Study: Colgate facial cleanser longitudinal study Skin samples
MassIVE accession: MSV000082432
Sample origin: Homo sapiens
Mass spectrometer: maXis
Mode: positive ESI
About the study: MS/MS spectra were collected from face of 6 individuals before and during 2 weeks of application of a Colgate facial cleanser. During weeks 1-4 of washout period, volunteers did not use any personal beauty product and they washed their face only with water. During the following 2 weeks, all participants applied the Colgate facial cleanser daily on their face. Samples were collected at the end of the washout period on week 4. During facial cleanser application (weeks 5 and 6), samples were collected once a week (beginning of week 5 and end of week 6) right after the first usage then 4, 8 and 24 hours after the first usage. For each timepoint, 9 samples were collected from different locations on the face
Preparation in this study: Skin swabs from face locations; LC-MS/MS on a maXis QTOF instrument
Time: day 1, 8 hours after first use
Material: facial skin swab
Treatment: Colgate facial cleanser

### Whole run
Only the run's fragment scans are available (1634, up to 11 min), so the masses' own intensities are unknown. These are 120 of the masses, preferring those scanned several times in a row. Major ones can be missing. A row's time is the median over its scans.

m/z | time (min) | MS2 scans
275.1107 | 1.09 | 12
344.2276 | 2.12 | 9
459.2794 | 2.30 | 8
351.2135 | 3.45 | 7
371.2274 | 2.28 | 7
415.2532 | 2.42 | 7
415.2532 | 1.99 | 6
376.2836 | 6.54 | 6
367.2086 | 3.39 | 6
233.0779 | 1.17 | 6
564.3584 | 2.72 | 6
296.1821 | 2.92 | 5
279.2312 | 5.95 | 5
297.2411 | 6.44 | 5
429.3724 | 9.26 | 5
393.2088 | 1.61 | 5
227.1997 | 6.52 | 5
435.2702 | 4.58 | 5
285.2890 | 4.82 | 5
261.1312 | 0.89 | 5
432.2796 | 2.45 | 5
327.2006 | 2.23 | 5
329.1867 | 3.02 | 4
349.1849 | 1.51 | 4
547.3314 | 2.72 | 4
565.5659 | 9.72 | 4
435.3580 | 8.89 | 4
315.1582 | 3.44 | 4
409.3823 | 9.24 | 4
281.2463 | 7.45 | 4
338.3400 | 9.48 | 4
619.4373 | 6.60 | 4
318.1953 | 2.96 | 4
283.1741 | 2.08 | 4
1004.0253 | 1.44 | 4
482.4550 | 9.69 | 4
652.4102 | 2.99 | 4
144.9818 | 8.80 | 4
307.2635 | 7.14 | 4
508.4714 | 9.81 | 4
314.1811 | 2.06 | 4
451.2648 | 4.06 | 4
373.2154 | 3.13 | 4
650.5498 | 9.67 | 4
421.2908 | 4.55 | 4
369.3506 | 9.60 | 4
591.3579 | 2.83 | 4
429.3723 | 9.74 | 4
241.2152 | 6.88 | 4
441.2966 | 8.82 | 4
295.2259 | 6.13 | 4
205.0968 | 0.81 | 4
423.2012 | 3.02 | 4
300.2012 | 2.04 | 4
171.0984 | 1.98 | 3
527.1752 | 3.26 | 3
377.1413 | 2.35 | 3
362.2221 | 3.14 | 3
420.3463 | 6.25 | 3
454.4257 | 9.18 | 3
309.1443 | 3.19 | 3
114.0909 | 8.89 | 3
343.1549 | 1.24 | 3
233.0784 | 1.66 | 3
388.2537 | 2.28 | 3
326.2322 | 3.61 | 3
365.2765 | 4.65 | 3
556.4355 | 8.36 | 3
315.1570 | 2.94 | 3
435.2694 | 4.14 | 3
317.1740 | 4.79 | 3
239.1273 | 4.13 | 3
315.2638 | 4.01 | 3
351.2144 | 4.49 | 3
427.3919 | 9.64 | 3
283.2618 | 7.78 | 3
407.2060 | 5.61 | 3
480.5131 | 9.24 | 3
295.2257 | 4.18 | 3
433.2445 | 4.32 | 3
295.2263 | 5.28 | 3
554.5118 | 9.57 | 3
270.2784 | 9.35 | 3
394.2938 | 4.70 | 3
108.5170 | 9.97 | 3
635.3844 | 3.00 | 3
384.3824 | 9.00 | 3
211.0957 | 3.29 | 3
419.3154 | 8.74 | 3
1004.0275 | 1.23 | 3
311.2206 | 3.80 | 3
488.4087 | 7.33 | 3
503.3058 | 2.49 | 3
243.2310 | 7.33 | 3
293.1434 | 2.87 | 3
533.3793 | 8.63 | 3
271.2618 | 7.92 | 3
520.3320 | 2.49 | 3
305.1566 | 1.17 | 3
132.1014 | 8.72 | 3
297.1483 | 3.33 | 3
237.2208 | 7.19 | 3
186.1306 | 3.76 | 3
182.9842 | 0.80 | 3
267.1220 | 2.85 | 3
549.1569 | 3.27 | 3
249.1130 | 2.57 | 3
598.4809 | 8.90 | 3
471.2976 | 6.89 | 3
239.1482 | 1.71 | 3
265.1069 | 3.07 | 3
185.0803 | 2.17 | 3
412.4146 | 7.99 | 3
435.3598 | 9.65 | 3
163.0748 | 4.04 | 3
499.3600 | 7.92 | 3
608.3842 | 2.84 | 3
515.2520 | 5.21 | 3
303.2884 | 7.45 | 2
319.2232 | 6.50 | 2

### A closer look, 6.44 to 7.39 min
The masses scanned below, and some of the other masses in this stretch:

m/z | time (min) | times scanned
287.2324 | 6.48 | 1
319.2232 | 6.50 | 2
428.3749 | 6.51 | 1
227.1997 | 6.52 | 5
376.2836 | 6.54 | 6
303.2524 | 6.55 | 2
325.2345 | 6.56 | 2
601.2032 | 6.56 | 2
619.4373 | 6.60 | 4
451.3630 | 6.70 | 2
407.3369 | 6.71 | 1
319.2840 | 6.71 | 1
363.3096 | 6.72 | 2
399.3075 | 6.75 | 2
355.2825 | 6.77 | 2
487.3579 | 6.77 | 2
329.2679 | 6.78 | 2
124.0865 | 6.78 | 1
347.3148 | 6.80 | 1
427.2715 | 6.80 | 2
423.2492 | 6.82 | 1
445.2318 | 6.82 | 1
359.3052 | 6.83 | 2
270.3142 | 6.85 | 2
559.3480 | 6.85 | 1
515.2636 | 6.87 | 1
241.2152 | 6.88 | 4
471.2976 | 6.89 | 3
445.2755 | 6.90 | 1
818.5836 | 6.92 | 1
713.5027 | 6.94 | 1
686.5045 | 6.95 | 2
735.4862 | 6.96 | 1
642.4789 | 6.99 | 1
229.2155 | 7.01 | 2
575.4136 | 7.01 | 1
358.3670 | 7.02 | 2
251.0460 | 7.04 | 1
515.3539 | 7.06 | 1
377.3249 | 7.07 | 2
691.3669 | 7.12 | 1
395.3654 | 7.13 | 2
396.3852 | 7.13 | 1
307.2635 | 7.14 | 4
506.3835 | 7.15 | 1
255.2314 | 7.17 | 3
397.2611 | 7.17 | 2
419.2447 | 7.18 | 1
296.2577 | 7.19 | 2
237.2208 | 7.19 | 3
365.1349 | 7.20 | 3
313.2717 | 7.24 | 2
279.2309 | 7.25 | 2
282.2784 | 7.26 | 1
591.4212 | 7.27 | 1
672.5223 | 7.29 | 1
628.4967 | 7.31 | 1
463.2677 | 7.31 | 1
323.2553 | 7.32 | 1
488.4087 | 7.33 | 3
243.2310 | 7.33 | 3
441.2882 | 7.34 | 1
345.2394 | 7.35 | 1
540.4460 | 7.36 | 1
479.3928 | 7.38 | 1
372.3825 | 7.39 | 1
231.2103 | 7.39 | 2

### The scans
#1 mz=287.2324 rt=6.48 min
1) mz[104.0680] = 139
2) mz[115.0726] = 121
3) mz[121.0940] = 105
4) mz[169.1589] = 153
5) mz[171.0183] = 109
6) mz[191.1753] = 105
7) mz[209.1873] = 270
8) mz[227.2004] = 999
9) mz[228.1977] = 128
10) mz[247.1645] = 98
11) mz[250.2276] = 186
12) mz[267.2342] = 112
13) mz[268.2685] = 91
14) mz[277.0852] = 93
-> Ion formula C18H32NaO+; adduct and structure open. This ion alone may not settle the call. Much of the strong signal is not assigned to this ion.

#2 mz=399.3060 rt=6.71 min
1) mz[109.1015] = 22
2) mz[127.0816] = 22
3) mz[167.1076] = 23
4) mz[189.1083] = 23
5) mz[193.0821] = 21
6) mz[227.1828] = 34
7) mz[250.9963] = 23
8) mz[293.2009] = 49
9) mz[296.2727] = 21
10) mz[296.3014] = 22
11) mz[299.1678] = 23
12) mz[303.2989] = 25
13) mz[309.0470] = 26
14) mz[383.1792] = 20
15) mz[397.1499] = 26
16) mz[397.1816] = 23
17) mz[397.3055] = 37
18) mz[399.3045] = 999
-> Ion formula probably C21H44NaO5+. This ion alone may not settle the call.

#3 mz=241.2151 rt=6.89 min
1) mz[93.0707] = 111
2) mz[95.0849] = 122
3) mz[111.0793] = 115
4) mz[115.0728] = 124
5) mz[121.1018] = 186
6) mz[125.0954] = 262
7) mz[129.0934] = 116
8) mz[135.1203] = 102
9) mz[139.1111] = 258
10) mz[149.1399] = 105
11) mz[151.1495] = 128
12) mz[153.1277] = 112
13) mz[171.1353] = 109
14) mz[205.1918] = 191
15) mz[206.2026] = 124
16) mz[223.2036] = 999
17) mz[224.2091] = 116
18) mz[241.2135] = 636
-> Ion C15H29O2+, likely [M+H]+ of C15H28O2; structure open.
Peak assignments: 93.0707 = C7H9+; 95.0849 = C7H11+; 111.0793 = C7H11O+; 121.1018 = C9H13+; 125.0954 = C8H13O+; 139.1111 = C9H15O+; 153.1277 = C10H17O+ (C5H12O lost); 223.2036 = C15H27O+ (H2O lost); 241.2135 = C15H29O2+ precursor

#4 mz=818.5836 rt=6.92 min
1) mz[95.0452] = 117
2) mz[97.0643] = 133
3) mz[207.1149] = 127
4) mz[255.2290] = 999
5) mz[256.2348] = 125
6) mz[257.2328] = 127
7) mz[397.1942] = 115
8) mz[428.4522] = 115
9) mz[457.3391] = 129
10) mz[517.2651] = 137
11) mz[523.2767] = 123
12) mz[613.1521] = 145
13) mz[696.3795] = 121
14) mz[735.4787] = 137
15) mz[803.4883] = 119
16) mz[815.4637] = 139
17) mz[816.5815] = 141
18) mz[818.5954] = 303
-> Ion formula C40H84NO15+; adduct and structure open. A better scan would help confirm this. Much of the strong signal is not assigned to this ion.

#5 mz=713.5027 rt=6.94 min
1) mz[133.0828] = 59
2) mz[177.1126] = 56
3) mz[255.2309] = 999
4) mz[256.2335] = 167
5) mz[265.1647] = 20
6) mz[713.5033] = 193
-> [M+H]+ of C36H72O13; probably CCCCCCCCCCCCCC(=O)OCCOCCOCCOCCOCCOCCOCCOCCOCCOCCOCCO or a near isomer.
Peak assignments: 177.1126 = C8H17O4+; 255.2309 = C16H31O2+; 713.5033 = C36H73O13+ precursor

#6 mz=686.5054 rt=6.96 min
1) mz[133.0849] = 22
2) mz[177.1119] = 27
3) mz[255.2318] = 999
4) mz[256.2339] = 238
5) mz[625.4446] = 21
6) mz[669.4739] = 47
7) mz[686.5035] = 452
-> Ion C34H72NO12+, likely [M+NH4]+ of C34H68O12; structure open. Likely class: Fatty Acyls.
Peak assignments: 255.2318 = C16H31O2+; 669.4739 = C34H69O12+ (NH3 lost); 686.5035 = C34H72NO12+ precursor
Structure candidates for C34H68O12 [M+NH4]+, most likely first: CCCCCCCCCCCCCC(=O)OCCOCCOCCOCCOCCOCCOCCOCCOCCOCCO, p=0.51; not listed, p=0.49

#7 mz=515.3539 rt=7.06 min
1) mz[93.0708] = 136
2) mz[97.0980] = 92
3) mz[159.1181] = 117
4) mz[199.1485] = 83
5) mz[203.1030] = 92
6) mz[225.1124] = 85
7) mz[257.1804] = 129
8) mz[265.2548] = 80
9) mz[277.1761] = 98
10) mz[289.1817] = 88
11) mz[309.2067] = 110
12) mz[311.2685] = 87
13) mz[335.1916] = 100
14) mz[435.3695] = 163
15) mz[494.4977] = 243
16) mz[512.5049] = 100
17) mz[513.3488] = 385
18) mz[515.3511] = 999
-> Fragments with one fitting formula: 93.0708 C7H9+.

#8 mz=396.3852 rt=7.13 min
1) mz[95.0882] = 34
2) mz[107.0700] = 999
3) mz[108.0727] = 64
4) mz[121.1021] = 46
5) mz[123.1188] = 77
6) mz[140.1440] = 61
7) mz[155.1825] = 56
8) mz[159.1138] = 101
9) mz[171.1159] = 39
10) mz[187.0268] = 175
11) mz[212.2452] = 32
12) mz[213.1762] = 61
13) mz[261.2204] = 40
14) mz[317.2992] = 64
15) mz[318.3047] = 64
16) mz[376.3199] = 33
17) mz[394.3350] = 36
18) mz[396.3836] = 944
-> Fragments with one fitting formula: 140.1440 C9H18N+, 107.0700 C4H11O3+.

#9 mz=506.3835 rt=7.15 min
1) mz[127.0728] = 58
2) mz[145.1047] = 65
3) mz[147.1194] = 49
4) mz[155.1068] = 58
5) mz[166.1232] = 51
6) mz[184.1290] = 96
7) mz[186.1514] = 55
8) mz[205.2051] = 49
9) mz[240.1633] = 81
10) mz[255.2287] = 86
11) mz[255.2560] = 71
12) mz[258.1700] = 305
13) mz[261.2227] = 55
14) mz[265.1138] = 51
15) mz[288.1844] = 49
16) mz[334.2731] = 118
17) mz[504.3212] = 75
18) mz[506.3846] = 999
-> Ion formula probably C30H52NO5+.

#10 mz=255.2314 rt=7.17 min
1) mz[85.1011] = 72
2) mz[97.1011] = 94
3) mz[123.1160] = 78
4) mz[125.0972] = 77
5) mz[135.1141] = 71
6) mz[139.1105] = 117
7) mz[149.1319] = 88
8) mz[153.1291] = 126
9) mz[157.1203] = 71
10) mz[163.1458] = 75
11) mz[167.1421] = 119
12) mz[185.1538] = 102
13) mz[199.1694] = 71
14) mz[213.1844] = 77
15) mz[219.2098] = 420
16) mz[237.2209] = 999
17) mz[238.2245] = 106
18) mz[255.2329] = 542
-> Ion formula C16H31O2+; adduct and structure open.
Peak assignments: 85.1011 = C6H13+; 97.1011 = C7H13+; 123.1160 = C9H15+; 125.0972 = C8H13O+; 139.1105 = C9H15O+; 167.1421 = C11H19O+ (C5H12O lost); 185.1538 = C11H21O2+ (C5H10 lost); 199.1694 = C12H23O2+ (C4H8 lost); 213.1844 = C13H25O2+ (C3H6 lost); 219.2098 = C16H27+ (2 H2O lost); 237.2209 = C16H29O+ (H2O lost); 255.2329 = C16H31O2+ precursor

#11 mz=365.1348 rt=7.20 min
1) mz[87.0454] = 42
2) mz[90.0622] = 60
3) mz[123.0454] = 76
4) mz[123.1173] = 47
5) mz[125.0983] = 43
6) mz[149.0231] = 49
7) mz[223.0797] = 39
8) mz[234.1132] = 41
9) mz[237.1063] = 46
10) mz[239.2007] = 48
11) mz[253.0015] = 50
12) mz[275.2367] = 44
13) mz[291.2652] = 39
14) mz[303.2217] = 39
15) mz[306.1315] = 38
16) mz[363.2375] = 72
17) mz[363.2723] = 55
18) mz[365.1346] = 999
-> Ion formula probably C20H22NaO5+. This ion alone may not settle the call.

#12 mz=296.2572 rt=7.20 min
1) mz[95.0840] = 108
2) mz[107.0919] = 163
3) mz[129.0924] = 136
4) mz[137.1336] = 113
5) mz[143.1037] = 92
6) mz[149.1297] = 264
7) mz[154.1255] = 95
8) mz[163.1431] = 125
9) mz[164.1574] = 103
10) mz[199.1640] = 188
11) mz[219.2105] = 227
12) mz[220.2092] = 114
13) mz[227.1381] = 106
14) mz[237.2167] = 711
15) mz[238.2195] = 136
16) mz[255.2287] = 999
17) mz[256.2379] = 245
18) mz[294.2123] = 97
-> Ion formula probably C18H34NO2+. A better scan would help confirm this. Much of the strong signal is not assigned to this ion.

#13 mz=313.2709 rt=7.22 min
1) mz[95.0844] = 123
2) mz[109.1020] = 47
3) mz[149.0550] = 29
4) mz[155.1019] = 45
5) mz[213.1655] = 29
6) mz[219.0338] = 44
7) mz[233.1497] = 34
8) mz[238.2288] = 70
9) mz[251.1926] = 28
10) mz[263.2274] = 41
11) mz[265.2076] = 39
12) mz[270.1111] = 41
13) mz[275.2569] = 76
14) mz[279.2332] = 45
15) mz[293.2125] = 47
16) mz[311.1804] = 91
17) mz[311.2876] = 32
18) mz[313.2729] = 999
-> Ion formula probably C19H37O3+. A better scan would help confirm this.

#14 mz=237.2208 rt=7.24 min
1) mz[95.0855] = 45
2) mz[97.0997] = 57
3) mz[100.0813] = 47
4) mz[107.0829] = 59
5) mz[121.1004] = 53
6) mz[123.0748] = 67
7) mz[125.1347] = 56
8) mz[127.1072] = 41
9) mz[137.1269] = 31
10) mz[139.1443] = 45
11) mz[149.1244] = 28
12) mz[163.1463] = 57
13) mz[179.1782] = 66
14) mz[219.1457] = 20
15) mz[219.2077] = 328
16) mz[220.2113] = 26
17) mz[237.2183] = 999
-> Fragments with one fitting formula: 97.0997 C7H13+, 95.0855 C7H11+.

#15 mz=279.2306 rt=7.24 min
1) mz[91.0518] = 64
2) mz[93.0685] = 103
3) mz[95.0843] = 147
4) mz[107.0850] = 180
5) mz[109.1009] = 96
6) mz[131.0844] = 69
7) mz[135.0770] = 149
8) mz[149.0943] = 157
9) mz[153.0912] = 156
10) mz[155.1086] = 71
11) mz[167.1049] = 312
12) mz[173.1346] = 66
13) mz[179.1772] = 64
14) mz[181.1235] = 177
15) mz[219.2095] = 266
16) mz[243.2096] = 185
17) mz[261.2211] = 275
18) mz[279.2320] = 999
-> Ion formula C18H31O2+; adduct and structure open. Likely class: Fatty Acyls.
Peak assignments: 93.0685 = C7H9+; 95.0843 = C7H11+; 107.0850 = C8H11+; 109.1009 = C8H13+; 131.0844 = C10H11+; 153.0912 = C9H13O2+; 181.1235 = C11H17O2+ (C7H14 lost); 219.2095 = C16H27+ (C2H4O2 lost); 243.2096 = C18H27+ (2 H2O lost); 261.2211 = C18H29O+ (H2O lost); 279.2320 = C18H31O2+ precursor

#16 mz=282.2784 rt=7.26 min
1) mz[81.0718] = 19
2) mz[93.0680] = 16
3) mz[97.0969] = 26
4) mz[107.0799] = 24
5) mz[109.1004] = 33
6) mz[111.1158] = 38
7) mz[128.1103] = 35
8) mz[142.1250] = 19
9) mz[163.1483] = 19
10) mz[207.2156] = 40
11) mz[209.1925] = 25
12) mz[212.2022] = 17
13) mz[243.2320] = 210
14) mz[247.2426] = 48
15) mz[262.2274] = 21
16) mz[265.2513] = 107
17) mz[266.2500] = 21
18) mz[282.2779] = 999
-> Ion formula C18H36NO+; adduct and structure open.

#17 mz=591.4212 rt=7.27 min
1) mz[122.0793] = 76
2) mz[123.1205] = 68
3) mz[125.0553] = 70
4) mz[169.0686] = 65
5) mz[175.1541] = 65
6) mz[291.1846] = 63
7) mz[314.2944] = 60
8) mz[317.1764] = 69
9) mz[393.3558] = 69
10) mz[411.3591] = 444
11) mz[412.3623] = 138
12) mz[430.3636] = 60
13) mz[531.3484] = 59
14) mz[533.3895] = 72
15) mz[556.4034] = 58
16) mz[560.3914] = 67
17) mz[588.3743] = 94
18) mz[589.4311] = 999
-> Ion formula probably C35H59O7+. A better scan would help confirm this.

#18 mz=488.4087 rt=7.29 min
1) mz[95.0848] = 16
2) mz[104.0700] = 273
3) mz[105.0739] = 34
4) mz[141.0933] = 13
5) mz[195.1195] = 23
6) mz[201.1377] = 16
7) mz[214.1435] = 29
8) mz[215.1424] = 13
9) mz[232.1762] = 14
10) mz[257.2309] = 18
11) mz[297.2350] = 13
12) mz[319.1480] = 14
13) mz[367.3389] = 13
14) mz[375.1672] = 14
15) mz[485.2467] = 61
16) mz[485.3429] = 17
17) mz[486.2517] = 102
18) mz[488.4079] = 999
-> Ion formula probably C31H54NO3+.
Peak assignments: 95.0848 = C7H11+; 104.0700 = C4H10NO2+; 214.1435 = C11H20NO3+; 215.1424 = C15H19O+; 488.4079 = C31H54NO3+ precursor
Structure candidates for C31H53NO3 [M+H]+, most likely first: CC(CCCC(C)(C)O)C1CCC2C3CC=C4CC(OCC(=O)N(C)C)CCC4(C)C3CCC12C, p=0.10; not listed, p=0.90

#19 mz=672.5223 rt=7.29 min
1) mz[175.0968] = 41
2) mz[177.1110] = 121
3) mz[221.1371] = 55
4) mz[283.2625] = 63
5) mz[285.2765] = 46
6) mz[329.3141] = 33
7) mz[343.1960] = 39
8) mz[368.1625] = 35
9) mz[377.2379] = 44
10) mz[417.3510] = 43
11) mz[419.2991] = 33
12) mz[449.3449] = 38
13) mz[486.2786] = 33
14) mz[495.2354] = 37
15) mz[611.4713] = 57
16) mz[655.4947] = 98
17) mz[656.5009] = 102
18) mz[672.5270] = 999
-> Ion formula C34H74NO11+; adduct and structure open. A better scan would help confirm this.

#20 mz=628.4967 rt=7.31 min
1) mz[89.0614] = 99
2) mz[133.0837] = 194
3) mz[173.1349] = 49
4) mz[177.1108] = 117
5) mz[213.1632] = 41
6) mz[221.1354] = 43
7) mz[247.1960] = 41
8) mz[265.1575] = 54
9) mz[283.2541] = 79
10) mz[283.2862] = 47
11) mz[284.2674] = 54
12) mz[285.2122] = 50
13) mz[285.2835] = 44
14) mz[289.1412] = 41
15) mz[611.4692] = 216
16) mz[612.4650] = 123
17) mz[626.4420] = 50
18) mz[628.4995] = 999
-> Ion formula probably C32H70NO10+. A better scan would help confirm this.

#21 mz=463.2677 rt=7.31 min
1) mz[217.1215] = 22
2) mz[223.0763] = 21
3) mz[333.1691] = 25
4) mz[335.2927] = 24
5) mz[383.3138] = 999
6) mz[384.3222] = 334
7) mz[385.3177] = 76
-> [M+Na]+ of C21H44O7S; a weak lead is 2-[2-(2-pentadecoxyethoxy)ethoxy]ethyl hydrogen sulfate, CCCCCCCCCCCCCCCOCCOCCOCCOS(=O)(=O)O or something close to it. Likely class: Organic sulfuric acids and derivatives.
Peak assignments: 383.3138 = C21H44NaO4+ (SO3 lost)

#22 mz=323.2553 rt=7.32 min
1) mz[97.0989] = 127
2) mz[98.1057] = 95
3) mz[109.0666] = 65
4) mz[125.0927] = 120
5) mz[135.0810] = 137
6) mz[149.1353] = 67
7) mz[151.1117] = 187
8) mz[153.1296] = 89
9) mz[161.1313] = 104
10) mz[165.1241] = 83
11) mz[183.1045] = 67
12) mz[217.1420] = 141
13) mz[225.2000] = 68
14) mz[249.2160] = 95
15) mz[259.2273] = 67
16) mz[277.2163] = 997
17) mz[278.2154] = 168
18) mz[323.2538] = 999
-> Candidate ion formulas, none certain: C20H35O3+, score 0.62. The first would be C20H34O3 as [M+H]+. Under C20H35O3+: assigned product ions: 277.2163 C18H29O2+, 259.2273 C15H31O3+, 161.1313 C12H17+, 151.1117 C10H15O+, 135.0810 C9H11O+.

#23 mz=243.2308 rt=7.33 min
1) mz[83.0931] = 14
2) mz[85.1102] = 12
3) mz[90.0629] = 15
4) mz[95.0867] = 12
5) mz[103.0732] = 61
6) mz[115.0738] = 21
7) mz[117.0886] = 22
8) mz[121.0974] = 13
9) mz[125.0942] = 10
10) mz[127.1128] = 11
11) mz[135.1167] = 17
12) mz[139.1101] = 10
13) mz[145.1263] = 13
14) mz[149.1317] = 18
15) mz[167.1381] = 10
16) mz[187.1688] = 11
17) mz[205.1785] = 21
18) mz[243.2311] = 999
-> Ion C15H31O2+, likely [M+H]+ of C15H30O2; structure open.

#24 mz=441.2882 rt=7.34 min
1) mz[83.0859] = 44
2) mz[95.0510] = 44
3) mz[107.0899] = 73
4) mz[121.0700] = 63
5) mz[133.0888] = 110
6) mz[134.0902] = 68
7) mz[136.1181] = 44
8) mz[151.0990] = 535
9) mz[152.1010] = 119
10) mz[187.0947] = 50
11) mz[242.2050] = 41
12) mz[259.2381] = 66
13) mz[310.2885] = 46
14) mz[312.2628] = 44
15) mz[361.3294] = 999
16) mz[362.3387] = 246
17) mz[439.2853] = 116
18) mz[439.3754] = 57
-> Appears at about the same time as scan 21, and the two masses fit one molecule, C21H44O7S, as [M+Na]+ there and [M+H]+ here. The ion is then C21H45O7S+.

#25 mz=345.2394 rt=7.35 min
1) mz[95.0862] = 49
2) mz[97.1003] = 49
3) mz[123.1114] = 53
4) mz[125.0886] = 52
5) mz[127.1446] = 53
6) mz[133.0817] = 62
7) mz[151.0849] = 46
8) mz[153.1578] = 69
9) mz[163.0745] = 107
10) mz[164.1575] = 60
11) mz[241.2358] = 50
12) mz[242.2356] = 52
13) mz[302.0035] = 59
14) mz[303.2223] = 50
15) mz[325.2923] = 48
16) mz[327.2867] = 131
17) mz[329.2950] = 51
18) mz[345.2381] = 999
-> Ion formula C20H34NaO3+; adduct and structure open. This ion alone may not settle the call.

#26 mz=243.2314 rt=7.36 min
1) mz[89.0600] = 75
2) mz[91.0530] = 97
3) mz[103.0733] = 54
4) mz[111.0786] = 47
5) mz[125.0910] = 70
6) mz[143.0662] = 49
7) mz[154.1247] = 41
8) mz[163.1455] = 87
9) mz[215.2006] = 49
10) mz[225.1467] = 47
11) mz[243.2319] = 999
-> Ion C15H31O2+, likely [M+H]+ of C15H30O2; structure open.

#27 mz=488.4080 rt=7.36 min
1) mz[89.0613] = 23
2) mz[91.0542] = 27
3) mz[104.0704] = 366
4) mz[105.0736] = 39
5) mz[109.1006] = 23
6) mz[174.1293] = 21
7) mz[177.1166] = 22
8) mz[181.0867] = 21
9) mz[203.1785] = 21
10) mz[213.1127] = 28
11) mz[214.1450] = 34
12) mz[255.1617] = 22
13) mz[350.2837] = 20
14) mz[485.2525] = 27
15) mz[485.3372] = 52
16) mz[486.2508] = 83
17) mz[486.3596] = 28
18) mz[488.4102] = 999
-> Candidate ion formulas, none certain: C31H54NO3+, score 0.52. Under C31H54NO3+: fragment formulas: 214.1450 C11H20NO3+, 203.1785 C15H23+, 181.0867 C10H13O3+, 109.1006 C8H13+, 104.0704 C4H10NO2+, 91.0542 C7H7+.

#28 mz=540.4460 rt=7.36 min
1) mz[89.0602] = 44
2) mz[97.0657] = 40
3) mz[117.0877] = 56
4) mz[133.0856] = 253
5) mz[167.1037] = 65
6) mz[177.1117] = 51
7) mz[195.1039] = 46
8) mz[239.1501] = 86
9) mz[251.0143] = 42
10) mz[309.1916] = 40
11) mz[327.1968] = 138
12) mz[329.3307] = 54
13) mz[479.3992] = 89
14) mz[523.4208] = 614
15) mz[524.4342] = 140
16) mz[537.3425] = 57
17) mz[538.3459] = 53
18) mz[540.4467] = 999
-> Ion formula probably C28H62NO8+.
Peak assignments: 97.0657 = C6H9O+; 239.1501 = C10H23O6+; 523.4208 = C28H59O8+ (NH3 lost); 540.4467 = C28H62NO8+ precursor
Structure candidates for C28H58O8 [M+NH4]+, most likely first: CCCCCCCCCCCCCCOCCOCCOCCOCCOCCOCCOCCO, p=0.38; not listed, p=0.62

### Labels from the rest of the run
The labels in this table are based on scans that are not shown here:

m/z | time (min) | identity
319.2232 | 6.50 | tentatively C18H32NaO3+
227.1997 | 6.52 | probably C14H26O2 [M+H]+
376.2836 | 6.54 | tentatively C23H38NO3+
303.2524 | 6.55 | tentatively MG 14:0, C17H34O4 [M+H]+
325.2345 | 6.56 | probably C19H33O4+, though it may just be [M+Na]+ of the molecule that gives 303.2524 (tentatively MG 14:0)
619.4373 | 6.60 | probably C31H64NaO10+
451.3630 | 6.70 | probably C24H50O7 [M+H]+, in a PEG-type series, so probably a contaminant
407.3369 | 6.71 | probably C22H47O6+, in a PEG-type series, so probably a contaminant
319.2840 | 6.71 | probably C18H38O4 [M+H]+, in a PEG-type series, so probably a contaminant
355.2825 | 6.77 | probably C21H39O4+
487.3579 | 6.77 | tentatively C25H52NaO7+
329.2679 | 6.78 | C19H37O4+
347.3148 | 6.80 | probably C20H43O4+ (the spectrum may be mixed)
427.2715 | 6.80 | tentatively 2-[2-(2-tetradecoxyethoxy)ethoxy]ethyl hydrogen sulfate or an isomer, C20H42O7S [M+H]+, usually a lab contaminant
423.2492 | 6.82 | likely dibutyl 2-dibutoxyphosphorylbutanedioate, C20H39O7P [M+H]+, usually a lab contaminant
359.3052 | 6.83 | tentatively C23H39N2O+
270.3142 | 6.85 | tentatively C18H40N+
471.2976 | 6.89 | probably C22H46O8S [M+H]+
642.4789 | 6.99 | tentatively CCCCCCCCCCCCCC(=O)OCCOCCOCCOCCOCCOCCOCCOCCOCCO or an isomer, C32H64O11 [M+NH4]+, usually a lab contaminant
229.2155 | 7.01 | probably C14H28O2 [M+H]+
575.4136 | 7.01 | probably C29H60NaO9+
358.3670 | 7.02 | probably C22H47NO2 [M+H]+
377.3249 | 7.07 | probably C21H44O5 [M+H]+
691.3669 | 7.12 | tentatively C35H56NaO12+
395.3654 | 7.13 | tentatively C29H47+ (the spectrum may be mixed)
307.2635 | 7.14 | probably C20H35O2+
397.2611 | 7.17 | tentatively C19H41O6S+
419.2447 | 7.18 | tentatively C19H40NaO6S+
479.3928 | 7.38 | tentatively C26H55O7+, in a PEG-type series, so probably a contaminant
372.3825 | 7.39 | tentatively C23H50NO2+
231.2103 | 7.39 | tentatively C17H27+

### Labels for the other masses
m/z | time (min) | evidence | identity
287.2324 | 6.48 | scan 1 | probably C18H32NaO+ (the spectrum may be mixed)
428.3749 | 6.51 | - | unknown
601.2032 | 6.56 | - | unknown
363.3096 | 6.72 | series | likely an ethoxylated polymer, one of a series 44.026 Da apart in neutral mass
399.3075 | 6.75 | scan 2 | tentatively C21H44NaO5+
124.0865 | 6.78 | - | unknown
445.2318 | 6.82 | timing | probably [M+Na]+ of the molecule that gives 423.2492 (likely dibutyl 2-dibutoxyphosphorylbutanedioate), usually a lab contaminant
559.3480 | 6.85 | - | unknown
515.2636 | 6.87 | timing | probably [M+2Na-H]+ of the molecule that gives 471.2976 (C22H46O8S)
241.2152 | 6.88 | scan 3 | probably C15H28O2 [M+H]+
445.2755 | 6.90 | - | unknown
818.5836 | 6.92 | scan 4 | probably C40H84NO15+ (the spectrum may be mixed)
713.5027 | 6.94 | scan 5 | likely CCCCCCCCCCCCCC(=O)OCCOCCOCCOCCOCCOCCOCCOCCOCCOCCOCCO or an isomer, C36H72O13 [M+H]+, usually a lab contaminant
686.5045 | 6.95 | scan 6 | probably C34H68O12 [M+NH4]+
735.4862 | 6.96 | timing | probably [M+Na]+ of the molecule that gives 713.5027 (C36H72O13), usually a lab contaminant
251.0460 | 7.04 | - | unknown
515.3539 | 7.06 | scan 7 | unknown
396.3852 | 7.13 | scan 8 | unknown
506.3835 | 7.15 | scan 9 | tentatively C30H52NO5+
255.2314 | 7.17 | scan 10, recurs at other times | C16H31O2+ (perhaps background, or a peak's tail)
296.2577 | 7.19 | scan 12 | tentatively C18H34NO2+ (the spectrum may be mixed)
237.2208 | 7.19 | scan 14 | unknown
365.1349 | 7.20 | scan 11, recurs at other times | tentatively C20H22NaO5+ (perhaps background, or a peak's tail)
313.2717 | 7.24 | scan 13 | tentatively C19H37O3+
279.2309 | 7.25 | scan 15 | C18H31O2+
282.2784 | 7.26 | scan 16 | probably C18H36NO+
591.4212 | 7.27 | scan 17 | tentatively C35H59O7+
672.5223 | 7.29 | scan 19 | probably C34H74NO11+
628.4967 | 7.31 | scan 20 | tentatively C32H70NO10+
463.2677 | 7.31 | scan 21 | tentatively 2-[2-(2-pentadecoxyethoxy)ethoxy]ethyl hydrogen sulfate or an isomer, C21H44O7S [M+Na]+, usually a lab contaminant
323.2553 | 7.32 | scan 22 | unknown
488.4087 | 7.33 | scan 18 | tentatively C31H54NO3+
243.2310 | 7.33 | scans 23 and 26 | probably C15H30O2 [M+H]+
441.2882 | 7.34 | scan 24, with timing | probably [M+H]+ of the molecule that gives 463.2677 (C21H44O7S), usually a lab contaminant
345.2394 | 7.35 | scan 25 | probably C20H34NaO3+
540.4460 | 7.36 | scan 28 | tentatively C28H62NO8+

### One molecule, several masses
- At 6.82 min, 2 masses probably come from one molecule, likely dibutyl 2-dibutoxyphosphorylbutanedioate (C20H39O7P), usually a lab contaminant: 423.2492 [M+H]+ and 445.2318 [M+Na]+.
- At 6.89 min, 2 masses probably come from one molecule, C22H46O8S: 471.2976 [M+H]+ and 515.2636 [M+2Na-H]+.
- At 6.94 min, 2 masses probably come from one molecule, likely CCCCCCCCCCCCCC(=O)OCCOCCOCCOCCOCCOCCOCCOCCOCCOCCOCCO or an isomer (C36H72O13), usually a lab contaminant: 713.5027 [M+H]+ and 735.4862 [M+Na]+.
- At 7.31 min, 2 masses probably come from one molecule, tentatively 2-[2-(2-pentadecoxyethoxy)ethoxy]ethyl hydrogen sulfate or an isomer (C21H44O7S), usually a lab contaminant: 463.2677 [M+Na]+ and 441.2882 [M+H]+.